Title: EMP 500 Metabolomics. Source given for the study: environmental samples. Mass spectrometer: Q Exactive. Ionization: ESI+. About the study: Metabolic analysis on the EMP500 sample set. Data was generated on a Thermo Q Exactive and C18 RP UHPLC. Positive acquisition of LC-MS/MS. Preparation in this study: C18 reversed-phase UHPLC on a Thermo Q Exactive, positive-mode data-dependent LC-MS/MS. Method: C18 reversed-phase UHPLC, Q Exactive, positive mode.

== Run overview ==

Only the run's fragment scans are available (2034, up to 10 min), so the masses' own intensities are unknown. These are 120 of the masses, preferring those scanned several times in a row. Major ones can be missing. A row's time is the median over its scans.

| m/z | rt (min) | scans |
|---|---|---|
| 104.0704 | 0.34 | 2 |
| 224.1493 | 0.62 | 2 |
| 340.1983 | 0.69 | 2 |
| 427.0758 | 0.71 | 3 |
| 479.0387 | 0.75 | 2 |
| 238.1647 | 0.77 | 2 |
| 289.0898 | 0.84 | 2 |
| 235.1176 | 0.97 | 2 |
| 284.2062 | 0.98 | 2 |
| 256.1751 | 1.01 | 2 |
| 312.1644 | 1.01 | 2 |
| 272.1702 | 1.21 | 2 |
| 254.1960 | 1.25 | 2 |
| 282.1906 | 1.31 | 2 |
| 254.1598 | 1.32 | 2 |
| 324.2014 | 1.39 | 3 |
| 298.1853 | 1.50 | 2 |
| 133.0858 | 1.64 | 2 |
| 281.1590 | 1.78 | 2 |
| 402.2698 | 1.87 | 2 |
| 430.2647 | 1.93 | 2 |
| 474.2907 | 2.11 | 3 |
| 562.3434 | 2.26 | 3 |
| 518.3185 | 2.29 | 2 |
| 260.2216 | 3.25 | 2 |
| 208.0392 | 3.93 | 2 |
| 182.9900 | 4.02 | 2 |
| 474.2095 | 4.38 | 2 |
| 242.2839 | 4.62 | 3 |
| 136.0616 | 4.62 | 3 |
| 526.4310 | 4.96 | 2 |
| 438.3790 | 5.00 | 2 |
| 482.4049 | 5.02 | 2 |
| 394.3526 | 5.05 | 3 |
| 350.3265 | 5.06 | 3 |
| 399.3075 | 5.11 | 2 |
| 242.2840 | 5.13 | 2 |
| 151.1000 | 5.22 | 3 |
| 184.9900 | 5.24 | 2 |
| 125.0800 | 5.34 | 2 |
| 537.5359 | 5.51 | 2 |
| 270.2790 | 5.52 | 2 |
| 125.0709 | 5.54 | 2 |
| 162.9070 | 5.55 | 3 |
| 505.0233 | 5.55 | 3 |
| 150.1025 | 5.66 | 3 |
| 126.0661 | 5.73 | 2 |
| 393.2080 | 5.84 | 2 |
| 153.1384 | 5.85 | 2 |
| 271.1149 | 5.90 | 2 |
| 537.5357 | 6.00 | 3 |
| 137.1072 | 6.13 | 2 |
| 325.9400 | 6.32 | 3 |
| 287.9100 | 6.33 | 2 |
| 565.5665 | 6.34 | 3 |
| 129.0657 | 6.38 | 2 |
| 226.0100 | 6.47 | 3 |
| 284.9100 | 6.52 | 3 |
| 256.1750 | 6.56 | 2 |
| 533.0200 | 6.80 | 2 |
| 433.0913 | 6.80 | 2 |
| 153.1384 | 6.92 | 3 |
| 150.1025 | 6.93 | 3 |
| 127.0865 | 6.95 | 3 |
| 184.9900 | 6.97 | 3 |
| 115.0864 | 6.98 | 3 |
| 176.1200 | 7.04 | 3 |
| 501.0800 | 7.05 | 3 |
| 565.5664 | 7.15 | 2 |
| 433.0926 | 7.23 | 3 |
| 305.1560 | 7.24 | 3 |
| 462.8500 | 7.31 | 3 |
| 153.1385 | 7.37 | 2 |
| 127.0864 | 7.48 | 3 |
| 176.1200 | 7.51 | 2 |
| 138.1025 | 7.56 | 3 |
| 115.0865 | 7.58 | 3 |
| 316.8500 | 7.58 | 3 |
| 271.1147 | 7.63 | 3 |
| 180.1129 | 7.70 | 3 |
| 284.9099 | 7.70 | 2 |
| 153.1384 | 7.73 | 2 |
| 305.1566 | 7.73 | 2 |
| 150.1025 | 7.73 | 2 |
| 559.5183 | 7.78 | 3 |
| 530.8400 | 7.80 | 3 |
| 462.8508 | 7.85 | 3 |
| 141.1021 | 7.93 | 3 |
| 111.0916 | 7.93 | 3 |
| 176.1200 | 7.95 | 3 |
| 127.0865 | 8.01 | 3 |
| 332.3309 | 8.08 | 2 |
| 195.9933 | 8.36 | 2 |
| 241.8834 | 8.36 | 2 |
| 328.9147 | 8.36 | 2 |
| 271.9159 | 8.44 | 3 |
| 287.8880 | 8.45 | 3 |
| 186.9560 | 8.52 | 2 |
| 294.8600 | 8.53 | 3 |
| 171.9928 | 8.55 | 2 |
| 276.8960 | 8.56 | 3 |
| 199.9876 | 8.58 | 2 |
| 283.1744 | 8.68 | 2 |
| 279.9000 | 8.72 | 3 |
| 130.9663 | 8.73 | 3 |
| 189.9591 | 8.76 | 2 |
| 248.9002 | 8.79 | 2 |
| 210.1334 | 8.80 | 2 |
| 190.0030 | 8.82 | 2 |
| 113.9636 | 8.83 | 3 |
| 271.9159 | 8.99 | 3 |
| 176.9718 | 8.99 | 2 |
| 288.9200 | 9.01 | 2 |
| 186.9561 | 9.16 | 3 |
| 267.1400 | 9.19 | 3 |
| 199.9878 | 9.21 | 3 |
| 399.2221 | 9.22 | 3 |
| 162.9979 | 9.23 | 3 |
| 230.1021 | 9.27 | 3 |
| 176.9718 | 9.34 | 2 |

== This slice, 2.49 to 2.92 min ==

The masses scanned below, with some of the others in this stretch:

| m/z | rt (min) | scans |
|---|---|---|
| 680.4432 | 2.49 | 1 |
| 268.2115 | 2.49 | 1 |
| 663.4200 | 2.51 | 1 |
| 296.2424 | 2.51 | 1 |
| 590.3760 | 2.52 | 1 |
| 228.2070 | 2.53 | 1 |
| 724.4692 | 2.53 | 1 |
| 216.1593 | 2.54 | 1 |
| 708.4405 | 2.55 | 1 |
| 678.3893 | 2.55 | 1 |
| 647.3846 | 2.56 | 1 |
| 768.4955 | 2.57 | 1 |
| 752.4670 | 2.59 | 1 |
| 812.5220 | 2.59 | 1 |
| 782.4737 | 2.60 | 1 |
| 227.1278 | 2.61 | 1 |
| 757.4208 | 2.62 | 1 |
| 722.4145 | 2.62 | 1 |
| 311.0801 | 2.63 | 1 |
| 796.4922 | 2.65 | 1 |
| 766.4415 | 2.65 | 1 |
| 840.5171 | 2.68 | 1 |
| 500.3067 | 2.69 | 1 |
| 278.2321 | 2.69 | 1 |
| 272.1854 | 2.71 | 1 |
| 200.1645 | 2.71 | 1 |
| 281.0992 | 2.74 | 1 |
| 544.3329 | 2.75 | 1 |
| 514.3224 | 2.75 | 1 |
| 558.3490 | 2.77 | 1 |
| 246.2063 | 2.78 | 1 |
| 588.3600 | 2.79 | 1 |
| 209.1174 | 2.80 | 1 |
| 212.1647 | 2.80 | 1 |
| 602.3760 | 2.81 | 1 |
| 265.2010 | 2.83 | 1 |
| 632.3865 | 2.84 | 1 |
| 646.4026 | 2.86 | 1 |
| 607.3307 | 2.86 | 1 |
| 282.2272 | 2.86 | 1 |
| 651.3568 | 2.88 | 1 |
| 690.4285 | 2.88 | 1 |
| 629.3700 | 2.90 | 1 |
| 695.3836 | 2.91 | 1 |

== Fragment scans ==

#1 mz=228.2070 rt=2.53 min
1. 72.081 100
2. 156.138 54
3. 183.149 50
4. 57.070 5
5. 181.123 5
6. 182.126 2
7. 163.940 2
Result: Composition C12H26N3O+; not identified further. Estimated probability 0.92.
Peak assignments:
- m/z 57.070 C4H9+
- m/z 72.081 C4H10N+
- m/z 156.138 C9H18NO+ (loss of C3H8N2)
- m/z 183.149 C10H19N2O+ (loss of C2H7N)

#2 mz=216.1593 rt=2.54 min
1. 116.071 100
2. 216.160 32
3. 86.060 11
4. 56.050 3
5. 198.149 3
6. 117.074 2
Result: Best ion formula, uncertain: C11H22NO3+. Estimated probability 0.67.
Peak assignments:
- m/z 86.060 C4H8NO+
- m/z 116.071 C5H10NO2+
- m/z 216.160 C11H22NO3+ precursor

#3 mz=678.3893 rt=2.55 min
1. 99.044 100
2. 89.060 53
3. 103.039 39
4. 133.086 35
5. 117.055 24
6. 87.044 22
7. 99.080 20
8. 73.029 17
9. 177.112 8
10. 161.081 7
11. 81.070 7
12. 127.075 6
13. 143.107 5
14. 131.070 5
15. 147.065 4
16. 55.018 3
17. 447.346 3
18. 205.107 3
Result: Small ions: 117.055 C5H9O3+, 103.039 C4H7O3+, 89.060 C4H9O2+, 87.044 C4H7O2+, 81.070 C6H9+, 73.029 C3H5O2+. Often a marker: 89.060 (polyethylene glycol unit); isomers are possible. Formula candidates: C29H60NO16+ 0.25. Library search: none.

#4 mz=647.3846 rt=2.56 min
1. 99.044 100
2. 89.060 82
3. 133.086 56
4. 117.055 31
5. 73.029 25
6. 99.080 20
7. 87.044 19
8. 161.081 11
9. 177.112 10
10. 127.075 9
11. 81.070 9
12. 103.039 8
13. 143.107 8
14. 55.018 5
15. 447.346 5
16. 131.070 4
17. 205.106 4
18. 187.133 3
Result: Best ion formula, uncertain: C29H59O15+. Another ion of the same compound would help confirm this. Estimated probability 0.56.
Peak assignments:
- m/z 55.018 C3H3O+
- m/z 73.029 C3H5O2+
- m/z 81.070 C6H9+
- m/z 87.044 C4H7O2+
- m/z 89.060 C4H9O2+
- m/z 99.044 C5H7O2+
- m/z 99.080 C6H11O+
- m/z 103.039 C4H7O3+
- m/z 117.055 C5H9O3+
- m/z 127.075 C7H11O2+
- m/z 131.070 C6H11O3+
- m/z 143.107 C8H15O2+
- m/z 161.081 C7H13O4+
- m/z 177.112 C8H17O4+
- m/z 447.346 C28H47O4+

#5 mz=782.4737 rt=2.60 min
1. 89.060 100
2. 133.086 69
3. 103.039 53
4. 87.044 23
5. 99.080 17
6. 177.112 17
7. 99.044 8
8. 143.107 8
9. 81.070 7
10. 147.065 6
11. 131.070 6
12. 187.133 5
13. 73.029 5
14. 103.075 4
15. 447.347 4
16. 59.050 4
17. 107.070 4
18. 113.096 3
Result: C34H72NO18+; most likely C34H68O18 as [M+NH4]+. No structure assigned. Estimated probability 0.95.
Peak assignments:
- m/z 73.029 C3H5O2+
- m/z 81.070 C6H9+
- m/z 87.044 C4H7O2+
- m/z 89.060 C4H9O2+
- m/z 99.044 C5H7O2+
- m/z 99.080 C6H11O+
- m/z 103.039 C4H7O3+
- m/z 103.075 C5H11O2+
- m/z 131.070 C6H11O3+
- m/z 143.107 C8H15O2+
- m/z 147.065 C6H11O4+
- m/z 177.112 C8H17O4+
- m/z 187.133 C10H19O3+

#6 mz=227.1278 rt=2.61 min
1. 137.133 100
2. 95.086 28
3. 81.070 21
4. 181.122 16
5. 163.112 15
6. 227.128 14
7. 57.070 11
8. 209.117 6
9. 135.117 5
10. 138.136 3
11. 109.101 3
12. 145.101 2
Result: Composition C12H19O4+; not identified further. Estimated probability 1.00.
Peak assignments:
- m/z 57.070 C4H9+
- m/z 81.070 C6H9+
- m/z 95.086 C7H11+
- m/z 135.117 C10H15+ (loss of C2H4O4)
- m/z 137.133 C10H17+ (loss of C2H2O4)
- m/z 163.112 C11H15O+ (loss of CH2O2 + H2O)
- m/z 181.122 C11H17O2+ (loss of CH2O2)
- m/z 209.117 C12H17O3+ (loss of H2O)
- m/z 227.128 C12H19O4+ precursor

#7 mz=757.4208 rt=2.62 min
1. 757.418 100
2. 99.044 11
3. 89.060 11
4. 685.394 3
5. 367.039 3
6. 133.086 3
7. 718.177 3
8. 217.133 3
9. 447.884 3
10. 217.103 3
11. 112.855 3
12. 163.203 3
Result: C33H66NaO17+; most likely C33H66O17 as [M+Na]+. No structure assigned. Another ion of the same compound would help confirm this. Estimated probability 0.77.
Peak assignments:
- m/z 89.060 C4H9O2+
- m/z 99.044 C5H7O2+
- m/z 757.418 C33H66NaO17+ precursor

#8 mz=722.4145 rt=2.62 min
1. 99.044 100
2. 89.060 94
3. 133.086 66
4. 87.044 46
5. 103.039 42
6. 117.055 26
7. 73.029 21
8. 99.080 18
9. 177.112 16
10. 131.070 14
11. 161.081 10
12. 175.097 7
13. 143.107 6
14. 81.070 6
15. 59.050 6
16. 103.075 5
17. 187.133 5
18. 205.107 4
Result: Small ions: 143.107 C8H15O2+, 131.070 C6H11O3+, 117.055 C5H9O3+, 103.075 C5H11O2+, 103.039 C4H7O3+, 99.080 C6H11O+, 99.044 C5H7O2+, 89.060 C4H9O2+, 87.044 C4H7O2+, 81.070 C6H9+, 73.029 C3H5O2+, 59.050 C3H7O+. Often a marker: 89.060 (polyethylene glycol unit); isomers are possible. Formula candidates: C31H64NO17+ 0.21. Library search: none.

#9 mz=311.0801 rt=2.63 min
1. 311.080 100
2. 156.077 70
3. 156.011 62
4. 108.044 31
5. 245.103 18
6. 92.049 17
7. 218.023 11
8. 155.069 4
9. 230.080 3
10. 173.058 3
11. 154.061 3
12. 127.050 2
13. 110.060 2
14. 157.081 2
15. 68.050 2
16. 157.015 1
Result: Sulfadimethoxine, C12H14N4O4S, [M+H]+, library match (level 2). SMILES COc1cc(NS(=O)(=O)c2ccc(N)cc2)nc(OC)n1 The isomer Sulfadoxine (COc1ncnc(NS(=O)(=O)c2ccc(N)cc2)c1OC) fits about as well.
Peak assignments:
- m/z 92.049 C6H6N+
- m/z 108.044 C6H6NO+
- m/z 110.060 C6H8NO+
- m/z 127.050 C5H7N2O2+
- m/z 154.061 C6H8N3O2+
- m/z 156.011 C6H6NO2S+
- m/z 156.077 C6H10N3O2+
- m/z 218.023 C6H8N3O4S+ (loss of C6H7N)
- m/z 245.103 C12H13N4O2+ (loss of H2O2S)
- m/z 311.080 C12H15N4O4S+ precursor

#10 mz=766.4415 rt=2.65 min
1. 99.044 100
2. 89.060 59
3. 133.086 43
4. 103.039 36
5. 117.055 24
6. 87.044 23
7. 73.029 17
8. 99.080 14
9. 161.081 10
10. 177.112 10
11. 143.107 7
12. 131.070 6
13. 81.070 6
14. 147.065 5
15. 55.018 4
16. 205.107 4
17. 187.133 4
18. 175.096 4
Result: Small ions: 131.070 C6H11O3+, 117.055 C5H9O3+, 103.039 C4H7O3+, 99.080 C6H11O+, 99.044 C5H7O2+, 89.060 C4H9O2+, 87.044 C4H7O2+, 81.070 C6H9+, 73.029 C3H5O2+. Often a marker: 89.060 (polyethylene glycol unit); isomers are possible. No confident formula. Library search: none.

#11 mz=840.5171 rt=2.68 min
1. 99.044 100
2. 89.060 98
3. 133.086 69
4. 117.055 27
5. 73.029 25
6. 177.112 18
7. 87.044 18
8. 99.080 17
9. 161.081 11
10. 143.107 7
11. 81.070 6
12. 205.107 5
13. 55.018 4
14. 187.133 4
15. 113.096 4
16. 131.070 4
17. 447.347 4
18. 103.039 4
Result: Small ions: 143.107 C8H15O2+, 117.055 C5H9O3+, 99.080 C6H11O+, 99.044 C5H7O2+, 89.060 C4H9O2+, 87.044 C4H7O2+, 81.070 C6H9+, 73.029 C3H5O2+. Often a marker: 89.060 (polyethylene glycol unit); isomers are possible. No confident formula. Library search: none.

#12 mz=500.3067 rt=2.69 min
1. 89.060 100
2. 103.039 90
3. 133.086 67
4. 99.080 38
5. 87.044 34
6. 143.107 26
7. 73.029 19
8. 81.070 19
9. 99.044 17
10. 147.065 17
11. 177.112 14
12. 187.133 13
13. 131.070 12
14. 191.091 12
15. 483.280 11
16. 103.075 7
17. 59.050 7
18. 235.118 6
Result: C22H46NO11+; most likely C22H42O11 as [M+NH4]+. No structure assigned. Estimated probability 0.94. Likely class: Carboxylic acids and derivatives.
Peak assignments:
- m/z 59.050 C3H7O+
- m/z 73.029 C3H5O2+
- m/z 81.070 C6H9+
- m/z 87.044 C4H7O2+
- m/z 89.060 C4H9O2+
- m/z 99.044 C5H7O2+
- m/z 99.080 C6H11O+
- m/z 103.039 C4H7O3+
- m/z 103.075 C5H11O2+
- m/z 131.070 C6H11O3+
- m/z 143.107 C8H15O2+
- m/z 147.065 C6H11O4+
- m/z 177.112 C8H17O4+
- m/z 187.133 C10H19O3+
- m/z 191.091 C8H15O5+
- m/z 235.118 C10H19O6+
- m/z 483.280 C22H43O11+ (loss of NH3)

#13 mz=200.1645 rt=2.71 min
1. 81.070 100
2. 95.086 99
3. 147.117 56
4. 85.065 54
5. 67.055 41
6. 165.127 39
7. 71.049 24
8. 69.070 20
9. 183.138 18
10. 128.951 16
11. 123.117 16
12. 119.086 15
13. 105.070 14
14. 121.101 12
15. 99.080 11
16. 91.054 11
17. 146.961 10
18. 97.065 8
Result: Composition C11H22NO2+; not identified further. Estimated probability 0.96.
Peak assignments:
- m/z 67.055 C5H7+
- m/z 69.070 C5H9+
- m/z 71.049 C4H7O+
- m/z 81.070 C6H9+
- m/z 85.065 C5H9O+
- m/z 91.054 C7H7+
- m/z 95.086 C7H11+
- m/z 97.065 C6H9O+
- m/z 99.080 C6H11O+
- m/z 105.070 C8H9+
- m/z 119.086 C9H11+
- m/z 121.101 C9H13+
- m/z 123.117 C9H15+ (loss of C2H7NO2)
- m/z 147.117 C11H15+ (loss of 2 H2O + NH3)
- m/z 165.127 C11H17O+ (loss of H2O + NH3)
- m/z 183.138 C11H19O2+ (loss of NH3)

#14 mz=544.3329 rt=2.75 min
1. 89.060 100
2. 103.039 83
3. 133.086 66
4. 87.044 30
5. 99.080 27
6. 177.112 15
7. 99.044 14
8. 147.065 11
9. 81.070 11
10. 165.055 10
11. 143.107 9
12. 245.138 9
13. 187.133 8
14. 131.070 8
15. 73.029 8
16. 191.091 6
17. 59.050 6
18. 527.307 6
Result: C24H50NO12+; most likely C24H46O12 as [M+NH4]+. No structure assigned. Estimated probability 0.99.
Peak assignments:
- m/z 59.050 C3H7O+
- m/z 73.029 C3H5O2+
- m/z 81.070 C6H9+
- m/z 87.044 C4H7O2+
- m/z 89.060 C4H9O2+
- m/z 99.044 C5H7O2+
- m/z 99.080 C6H11O+
- m/z 103.039 C4H7O3+
- m/z 131.070 C6H11O3+
- m/z 143.107 C8H15O2+
- m/z 147.065 C6H11O4+
- m/z 165.055 C9H9O3+
- m/z 177.112 C8H17O4+
- m/z 187.133 C10H19O3+
- m/z 191.091 C8H15O5+
- m/z 245.138 C12H21O5+
- m/z 527.307 C24H47O12+ (loss of NH3)

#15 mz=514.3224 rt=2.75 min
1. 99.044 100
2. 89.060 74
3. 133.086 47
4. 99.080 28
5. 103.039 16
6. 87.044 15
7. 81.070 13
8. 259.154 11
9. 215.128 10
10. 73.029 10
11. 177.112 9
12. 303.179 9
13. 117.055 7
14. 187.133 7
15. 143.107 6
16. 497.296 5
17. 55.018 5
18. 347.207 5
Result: C23H48NO11+; most likely C23H44O11 as [M+NH4]+. No structure assigned. Estimated probability 0.95.
Peak assignments:
- m/z 55.018 C3H3O+
- m/z 73.029 C3H5O2+
- m/z 81.070 C6H9+
- m/z 87.044 C4H7O2+
- m/z 89.060 C4H9O2+
- m/z 99.044 C5H7O2+
- m/z 99.080 C6H11O+
- m/z 103.039 C4H7O3+
- m/z 117.055 C5H9O3+
- m/z 143.107 C8H15O2+
- m/z 177.112 C8H17O4+
- m/z 187.133 C10H19O3+
- m/z 215.128 C11H19O4+
- m/z 259.154 C13H23O5+
- m/z 497.296 C23H45O11+ (loss of NH3)

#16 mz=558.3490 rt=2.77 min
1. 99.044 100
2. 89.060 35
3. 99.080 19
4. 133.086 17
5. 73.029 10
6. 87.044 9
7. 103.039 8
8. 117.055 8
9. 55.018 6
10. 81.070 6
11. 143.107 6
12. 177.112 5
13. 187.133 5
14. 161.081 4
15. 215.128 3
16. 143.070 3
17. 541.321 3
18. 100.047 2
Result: C25H52NO12+; most likely C25H48O12 as [M+NH4]+. No structure assigned. Estimated probability 0.96.
Peak assignments:
- m/z 55.018 C3H3O+
- m/z 73.029 C3H5O2+
- m/z 81.070 C6H9+
- m/z 87.044 C4H7O2+
- m/z 89.060 C4H9O2+
- m/z 99.044 C5H7O2+
- m/z 99.080 C6H11O+
- m/z 103.039 C4H7O3+
- m/z 117.055 C5H9O3+
- m/z 143.107 C8H15O2+
- m/z 177.112 C8H17O4+
- m/z 187.133 C10H19O3+

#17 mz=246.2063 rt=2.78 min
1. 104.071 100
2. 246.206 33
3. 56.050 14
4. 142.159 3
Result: Composition C13H28NO3+; not identified further. This scan alone may not settle the call. Estimated probability 0.93.

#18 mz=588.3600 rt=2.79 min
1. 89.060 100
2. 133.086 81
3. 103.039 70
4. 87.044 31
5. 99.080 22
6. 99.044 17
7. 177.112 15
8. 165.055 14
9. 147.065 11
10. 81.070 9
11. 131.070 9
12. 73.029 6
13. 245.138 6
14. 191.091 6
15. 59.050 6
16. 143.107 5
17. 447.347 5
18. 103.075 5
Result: Formula candidates: C26H54NO13+ 0.64. The first would be C26H50O13 as [M+NH4]+. Assuming C26H54NO13+: assigned ions: 245.138 C12H21O5+, 191.091 C8H15O5+, 177.112 C8H17O4+, 165.055 C9H9O3+, 147.065 C6H11O4+, 143.107 C8H15O2+, 131.070 C6H11O3+, 103.075 C5H11O2+, 103.039 C4H7O3+, 99.080 C6H11O+, 99.044 C5H7O2+, 89.060 C4H9O2+, 87.044 C4H7O2+, 81.070 C6H9+, 73.029 C3H5O2+, 59.050 C3H7O+. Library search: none.

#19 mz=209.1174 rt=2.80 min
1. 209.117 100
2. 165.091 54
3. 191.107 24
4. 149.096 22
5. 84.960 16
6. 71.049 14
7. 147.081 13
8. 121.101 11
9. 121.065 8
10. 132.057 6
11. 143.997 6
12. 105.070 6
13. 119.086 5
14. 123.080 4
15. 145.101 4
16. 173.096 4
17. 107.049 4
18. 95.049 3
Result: Composition C12H17O3+; not identified further. Estimated probability 1.00.
Peak assignments:
- m/z 71.049 C4H7O+
- m/z 95.049 C6H7O+
- m/z 105.070 C8H9+
- m/z 107.049 C7H7O+
- m/z 119.086 C9H11+ (loss of C3H6O3)
- m/z 121.065 C8H9O+ (loss of C4H8O2)
- m/z 121.101 C9H13+ (loss of C3H4O3)
- m/z 123.080 C8H11O+ (loss of C4H6O2)
- m/z 132.057 C9H8O+•
- m/z 145.101 C11H13+ (loss of CH2O2 + H2O)
- m/z 147.081 C10H11O+ (loss of C2H6O2)
- m/z 149.096 C10H13O+ (loss of C2H4O2)
- m/z 165.091 C10H13O2+ (loss of C2H4O)
- m/z 173.096 C12H13O+ (loss of 2 H2O)
- m/z 191.107 C12H15O2+ (loss of H2O)
- m/z 209.117 C12H17O3+ precursor

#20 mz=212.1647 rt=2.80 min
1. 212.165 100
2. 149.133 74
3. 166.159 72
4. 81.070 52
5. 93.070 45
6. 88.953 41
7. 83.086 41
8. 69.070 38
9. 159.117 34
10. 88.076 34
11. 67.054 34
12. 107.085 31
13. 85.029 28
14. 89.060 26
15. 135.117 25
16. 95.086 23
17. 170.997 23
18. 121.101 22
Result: Composition C12H22NO2+; not identified further. Estimated probability 1.00.
Peak assignments:
- m/z 67.054 C5H7+
- m/z 69.070 C5H9+
- m/z 81.070 C6H9+
- m/z 83.086 C6H11+
- m/z 85.029 C4H5O2+
- m/z 88.076 C4H10NO+
- m/z 93.070 C7H9+
- m/z 95.086 C7H11+
- m/z 107.085 C8H11+
- m/z 121.101 C9H13+ (loss of C3H9NO2)
- m/z 135.117 C10H15+ (loss of C2H7NO2)
- m/z 149.133 C11H17+ (loss of CH5NO2)
- m/z 159.117 C12H15+ (loss of 2 H2O + NH3)
- m/z 166.159 C11H20N+ (loss of CH2O2)
- m/z 212.165 C12H22NO2+ precursor

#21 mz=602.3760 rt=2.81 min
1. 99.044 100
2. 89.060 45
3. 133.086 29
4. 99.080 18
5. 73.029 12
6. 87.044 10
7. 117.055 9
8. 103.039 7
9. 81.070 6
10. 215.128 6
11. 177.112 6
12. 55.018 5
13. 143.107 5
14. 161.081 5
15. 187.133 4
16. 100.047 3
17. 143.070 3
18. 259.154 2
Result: C27H56NO13+; most likely C27H52O13 as [M+NH4]+. No structure assigned. Estimated probability 0.98.
Peak assignments:
- m/z 55.018 C3H3O+
- m/z 73.029 C3H5O2+
- m/z 81.070 C6H9+
- m/z 87.044 C4H7O2+
- m/z 89.060 C4H9O2+
- m/z 99.044 C5H7O2+
- m/z 99.080 C6H11O+
- m/z 103.039 C4H7O3+
- m/z 117.055 C5H9O3+
- m/z 143.107 C8H15O2+
- m/z 161.081 C7H13O4+
- m/z 177.112 C8H17O4+
- m/z 215.128 C11H19O4+

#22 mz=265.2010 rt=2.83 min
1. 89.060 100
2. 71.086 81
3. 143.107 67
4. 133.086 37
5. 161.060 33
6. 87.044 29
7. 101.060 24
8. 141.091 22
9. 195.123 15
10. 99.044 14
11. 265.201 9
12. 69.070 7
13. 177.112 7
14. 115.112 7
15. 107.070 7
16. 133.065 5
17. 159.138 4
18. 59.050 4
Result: C13H29O5+; most likely C13H28O5 as [M+H]+. No structure assigned. Estimated probability 0.98. Likely class: Organooxygen compounds.
Peak assignments:
- m/z 69.070 C5H9+
- m/z 71.086 C5H11+
- m/z 87.044 C4H7O2+
- m/z 89.060 C4H9O2+
- m/z 99.044 C5H7O2+
- m/z 101.060 C5H9O2+
- m/z 107.070 C4H11O3+
- m/z 115.112 C7H15O+
- m/z 141.091 C8H13O2+
- m/z 143.107 C8H15O2+
- m/z 177.112 C8H17O4+ (loss of C5H12O)
- m/z 195.123 C8H19O5+ (loss of C5H10)
- m/z 265.201 C13H29O5+ precursor
Possible structures for C13H28O5 [M+H]+ (probability):
- 2-[2-[2-[2-(2-methylbutoxy)ethoxy]ethoxy]ethoxy]ethanol, CCC(C)COCCOCCOCCOCCO, p=0.11
- 2-[2-[2-[2-(3-methylbutoxy)ethoxy]ethoxy]ethoxy]ethanol, CC(C)CCOCCOCCOCCOCCO, p=0.04
- 2-[2-[2-(2-pentoxyethoxy)ethoxy]ethoxy]ethanol, CCCCCOCCOCCOCCOCCO, p=0.04
- none of these, p=0.81

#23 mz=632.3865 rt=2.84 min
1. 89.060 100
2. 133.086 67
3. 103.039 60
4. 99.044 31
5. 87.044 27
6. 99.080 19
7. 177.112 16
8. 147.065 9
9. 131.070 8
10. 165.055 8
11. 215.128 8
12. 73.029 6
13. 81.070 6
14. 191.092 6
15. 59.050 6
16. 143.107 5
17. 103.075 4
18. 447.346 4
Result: Small ions: 131.070 C6H11O3+, 103.039 C4H7O3+, 99.080 C6H11O+, 99.044 C5H7O2+, 89.060 C4H9O2+, 87.044 C4H7O2+, 81.070 C6H9+, 73.029 C3H5O2+, 59.050 C3H7O+. Often a marker: 89.060 (polyethylene glycol unit); isomers are possible. No confident formula. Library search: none.

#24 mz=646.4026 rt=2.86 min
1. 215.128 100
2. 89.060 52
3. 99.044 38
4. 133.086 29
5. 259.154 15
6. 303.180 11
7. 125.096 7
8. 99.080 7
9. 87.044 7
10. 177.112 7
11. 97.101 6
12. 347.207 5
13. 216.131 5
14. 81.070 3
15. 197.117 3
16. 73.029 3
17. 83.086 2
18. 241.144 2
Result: C29H60NO14+; most likely C29H56O14 as [M+NH4]+. No structure assigned. Estimated probability 0.97.
Peak assignments:
- m/z 87.044 C4H7O2+
- m/z 89.060 C4H9O2+
- m/z 97.101 C7H13+
- m/z 99.044 C5H7O2+
- m/z 99.080 C6H11O+
- m/z 125.096 C8H13O+
- m/z 177.112 C8H17O4+
- m/z 215.128 C11H19O4+
- m/z 259.154 C13H23O5+
- m/z 303.180 C15H27O6+
- m/z 347.207 C17H31O7+
Possible structures for C29H56O14 [M+NH4]+ (probability):
- O=C(O)CCCCCCCC(=O)OCCOCCOCCOCCOCCOCCOCCOCCOCCOCCO (in silico), p=0.16
- none of these, p=0.84

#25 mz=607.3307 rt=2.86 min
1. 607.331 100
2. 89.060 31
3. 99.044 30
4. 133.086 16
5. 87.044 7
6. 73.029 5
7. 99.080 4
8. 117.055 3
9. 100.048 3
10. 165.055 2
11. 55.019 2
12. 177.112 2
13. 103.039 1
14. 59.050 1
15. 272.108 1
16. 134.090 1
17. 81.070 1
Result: Comes out with scan 21, and the two masses fit one molecule, C27H52O13, as [M+NH4]+ there and [M+Na]+ here. The ion is then C27H52NaO13+.
Peak assignments:
- m/z 55.019 C3H3O+
- m/z 59.050 C3H7O+
- m/z 73.029 C3H5O2+
- m/z 87.044 C4H7O2+
- m/z 89.060 C4H9O2+
- m/z 99.044 C5H7O2+
- m/z 99.080 C6H11O+
- m/z 103.039 C4H7O3+
- m/z 117.055 C5H9O3+
- m/z 165.055 C9H9O3+
- m/z 177.112 C8H17O4+
- m/z 607.331 C27H52NaO13+ precursor

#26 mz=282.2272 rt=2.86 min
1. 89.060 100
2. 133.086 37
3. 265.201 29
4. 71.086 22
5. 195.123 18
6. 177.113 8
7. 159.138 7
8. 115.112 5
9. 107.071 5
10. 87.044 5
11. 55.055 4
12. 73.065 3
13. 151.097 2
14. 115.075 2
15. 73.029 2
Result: Comes out with scan 22, and the two masses fit one molecule, C13H28O5, as [M+H]+ there and [M+NH4]+ here. The ion is then C13H32NO5+.
Peak assignments:
- m/z 71.086 C5H11+
- m/z 87.044 C4H7O2+
- m/z 89.060 C4H9O2+
- m/z 107.071 C4H11O3+
- m/z 115.112 C7H15O+
- m/z 195.123 C8H19O5+ (loss of C5H13N)
- m/z 265.201 C13H29O5+ (loss of NH3)

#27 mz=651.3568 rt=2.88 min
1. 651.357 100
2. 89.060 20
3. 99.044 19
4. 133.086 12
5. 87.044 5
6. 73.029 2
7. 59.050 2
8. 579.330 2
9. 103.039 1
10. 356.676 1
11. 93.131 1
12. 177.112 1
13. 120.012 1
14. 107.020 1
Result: Comes out with scan 24, and the two masses fit one molecule, C29H56O14, as [M+NH4]+ there and [M+Na]+ here. That would make the ion C29H56NaO14+.
Peak assignments:
- m/z 59.050 C3H7O+
- m/z 73.029 C3H5O2+
- m/z 87.044 C4H7O2+
- m/z 89.060 C4H9O2+
- m/z 99.044 C5H7O2+
- m/z 103.039 C4H7O3+
- m/z 177.112 C8H17O4+
- m/z 651.357 C29H56NaO14+ precursor

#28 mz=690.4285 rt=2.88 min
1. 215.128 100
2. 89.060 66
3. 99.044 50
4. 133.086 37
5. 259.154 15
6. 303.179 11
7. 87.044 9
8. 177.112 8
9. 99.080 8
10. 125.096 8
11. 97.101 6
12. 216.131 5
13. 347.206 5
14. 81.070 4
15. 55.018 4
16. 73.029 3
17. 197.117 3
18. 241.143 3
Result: C31H64NO15+; most likely C31H60O15 as [M+NH4]+. No structure assigned. Estimated probability 0.94.
Peak assignments:
- m/z 87.044 C4H7O2+
- m/z 89.060 C4H9O2+
- m/z 97.101 C7H13+
- m/z 99.044 C5H7O2+
- m/z 99.080 C6H11O+
- m/z 125.096 C8H13O+
- m/z 177.112 C8H17O4+
- m/z 215.128 C11H19O4+
- m/z 259.154 C13H23O5+
- m/z 303.179 C15H27O6+
- m/z 347.206 C17H31O7+
Possible structures for C31H60O15 [M+NH4]+ (probability):
- O=C(O)CCCCCCCC(=O)OCCOCCOCCOCCOCCOCCOCCOCCOCCOCCOCCO (in silico), p=0.20
- none of these, p=0.80

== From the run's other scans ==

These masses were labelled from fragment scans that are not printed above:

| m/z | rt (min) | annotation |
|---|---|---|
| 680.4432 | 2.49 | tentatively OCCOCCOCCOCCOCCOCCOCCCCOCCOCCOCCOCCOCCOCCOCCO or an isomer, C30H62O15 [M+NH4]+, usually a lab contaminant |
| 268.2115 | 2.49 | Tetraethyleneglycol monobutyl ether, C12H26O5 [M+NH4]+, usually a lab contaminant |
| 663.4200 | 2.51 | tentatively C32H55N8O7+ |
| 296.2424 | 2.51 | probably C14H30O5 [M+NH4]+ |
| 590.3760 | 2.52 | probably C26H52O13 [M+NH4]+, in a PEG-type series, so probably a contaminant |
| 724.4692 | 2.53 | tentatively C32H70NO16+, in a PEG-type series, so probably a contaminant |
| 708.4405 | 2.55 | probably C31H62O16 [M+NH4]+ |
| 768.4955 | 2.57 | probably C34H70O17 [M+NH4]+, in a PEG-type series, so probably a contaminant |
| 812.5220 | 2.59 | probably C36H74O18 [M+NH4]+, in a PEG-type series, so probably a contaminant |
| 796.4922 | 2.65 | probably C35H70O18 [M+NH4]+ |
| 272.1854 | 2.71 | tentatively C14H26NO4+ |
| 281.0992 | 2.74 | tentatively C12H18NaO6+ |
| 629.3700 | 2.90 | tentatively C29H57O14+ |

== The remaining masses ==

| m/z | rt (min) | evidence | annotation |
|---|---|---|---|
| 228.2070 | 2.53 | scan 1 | C12H26N3O+ |
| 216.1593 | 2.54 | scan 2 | tentatively C11H22NO3+ |
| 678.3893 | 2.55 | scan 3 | unlabelled |
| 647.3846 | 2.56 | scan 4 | tentatively C29H59O15+ |
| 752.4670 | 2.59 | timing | probably [M+NH4]+ of the molecule that gives 757.4208 (C33H66O17) |
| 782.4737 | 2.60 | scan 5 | probably C34H68O18 [M+NH4]+, in a PEG-type series, so probably a contaminant |
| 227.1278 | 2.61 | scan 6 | C12H19O4+ |
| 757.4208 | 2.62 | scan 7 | probably C33H66O17 [M+Na]+ |
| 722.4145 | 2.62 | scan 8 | unlabelled |
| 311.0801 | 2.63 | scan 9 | putatively Sulfadimethoxine or an isomer, C12H14N4O4S [M+H]+, often an added standard |
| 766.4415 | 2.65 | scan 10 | unlabelled |
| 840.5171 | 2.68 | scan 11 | unlabelled |
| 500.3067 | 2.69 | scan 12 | probably C22H42O11 [M+NH4]+ |
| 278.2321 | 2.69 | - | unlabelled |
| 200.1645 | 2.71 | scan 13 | C11H22NO2+ |
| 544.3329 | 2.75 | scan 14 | probably C24H46O12 [M+NH4]+ |
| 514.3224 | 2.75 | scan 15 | probably C23H44O11 [M+NH4]+, in a PEG-type series, so probably a contaminant |
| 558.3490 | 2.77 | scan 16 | probably C25H48O12 [M+NH4]+, in a PEG-type series, so probably a contaminant |
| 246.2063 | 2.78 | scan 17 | probably C13H28NO3+ |
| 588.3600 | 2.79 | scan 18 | unlabelled |
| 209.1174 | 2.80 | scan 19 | C12H17O3+ |
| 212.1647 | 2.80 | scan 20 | C12H22NO2+ |
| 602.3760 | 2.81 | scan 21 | probably C27H52O13 [M+NH4]+, in a PEG-type series, so probably a contaminant |
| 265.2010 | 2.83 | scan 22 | probably C13H28O5 [M+H]+ |
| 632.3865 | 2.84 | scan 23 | unlabelled |
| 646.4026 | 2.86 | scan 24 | probably C29H56O14 [M+NH4]+, in a PEG-type series, so probably a contaminant |
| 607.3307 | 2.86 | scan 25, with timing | probably [M+Na]+ of the molecule that gives 602.3760 (C27H52O13), in a PEG-type series, so probably a contaminant |
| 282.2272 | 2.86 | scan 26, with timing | probably [M+NH4]+ of the molecule that gives 265.2010 (C13H28O5) |
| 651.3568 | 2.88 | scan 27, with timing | probably [M+Na]+ of the molecule that gives 646.4026 (C29H56O14), in a PEG-type series, so probably a contaminant |
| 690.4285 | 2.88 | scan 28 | probably C31H60O15 [M+NH4]+, in a PEG-type series, so probably a contaminant |
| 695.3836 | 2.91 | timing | probably [M+Na]+ of the molecule that gives 690.4285 (C31H60O15), in a PEG-type series, so probably a contaminant |

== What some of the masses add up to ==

- At 2.62 min, 2 masses probably come from one molecule, C33H66O17: 757.4208 [M+Na]+ and 752.4670 [M+NH4]+.
- At 2.81 min, 2 masses probably come from one molecule, C27H52O13, in a PEG-type series, so probably a contaminant: 602.3760 [M+NH4]+ and 607.3307 [M+Na]+.
- At 2.83 min, 2 masses probably come from one molecule, C13H28O5: 265.2010 [M+H]+ and 282.2272 [M+NH4]+.
- At 2.86 min, 2 masses probably come from one molecule, C29H56O14, in a PEG-type series, so probably a contaminant: 646.4026 [M+NH4]+ and 651.3568 [M+Na]+.
- At 2.88 min, 2 masses probably come from one molecule, C31H60O15, in a PEG-type series, so probably a contaminant: 690.4285 [M+NH4]+ and 695.3836 [M+Na]+.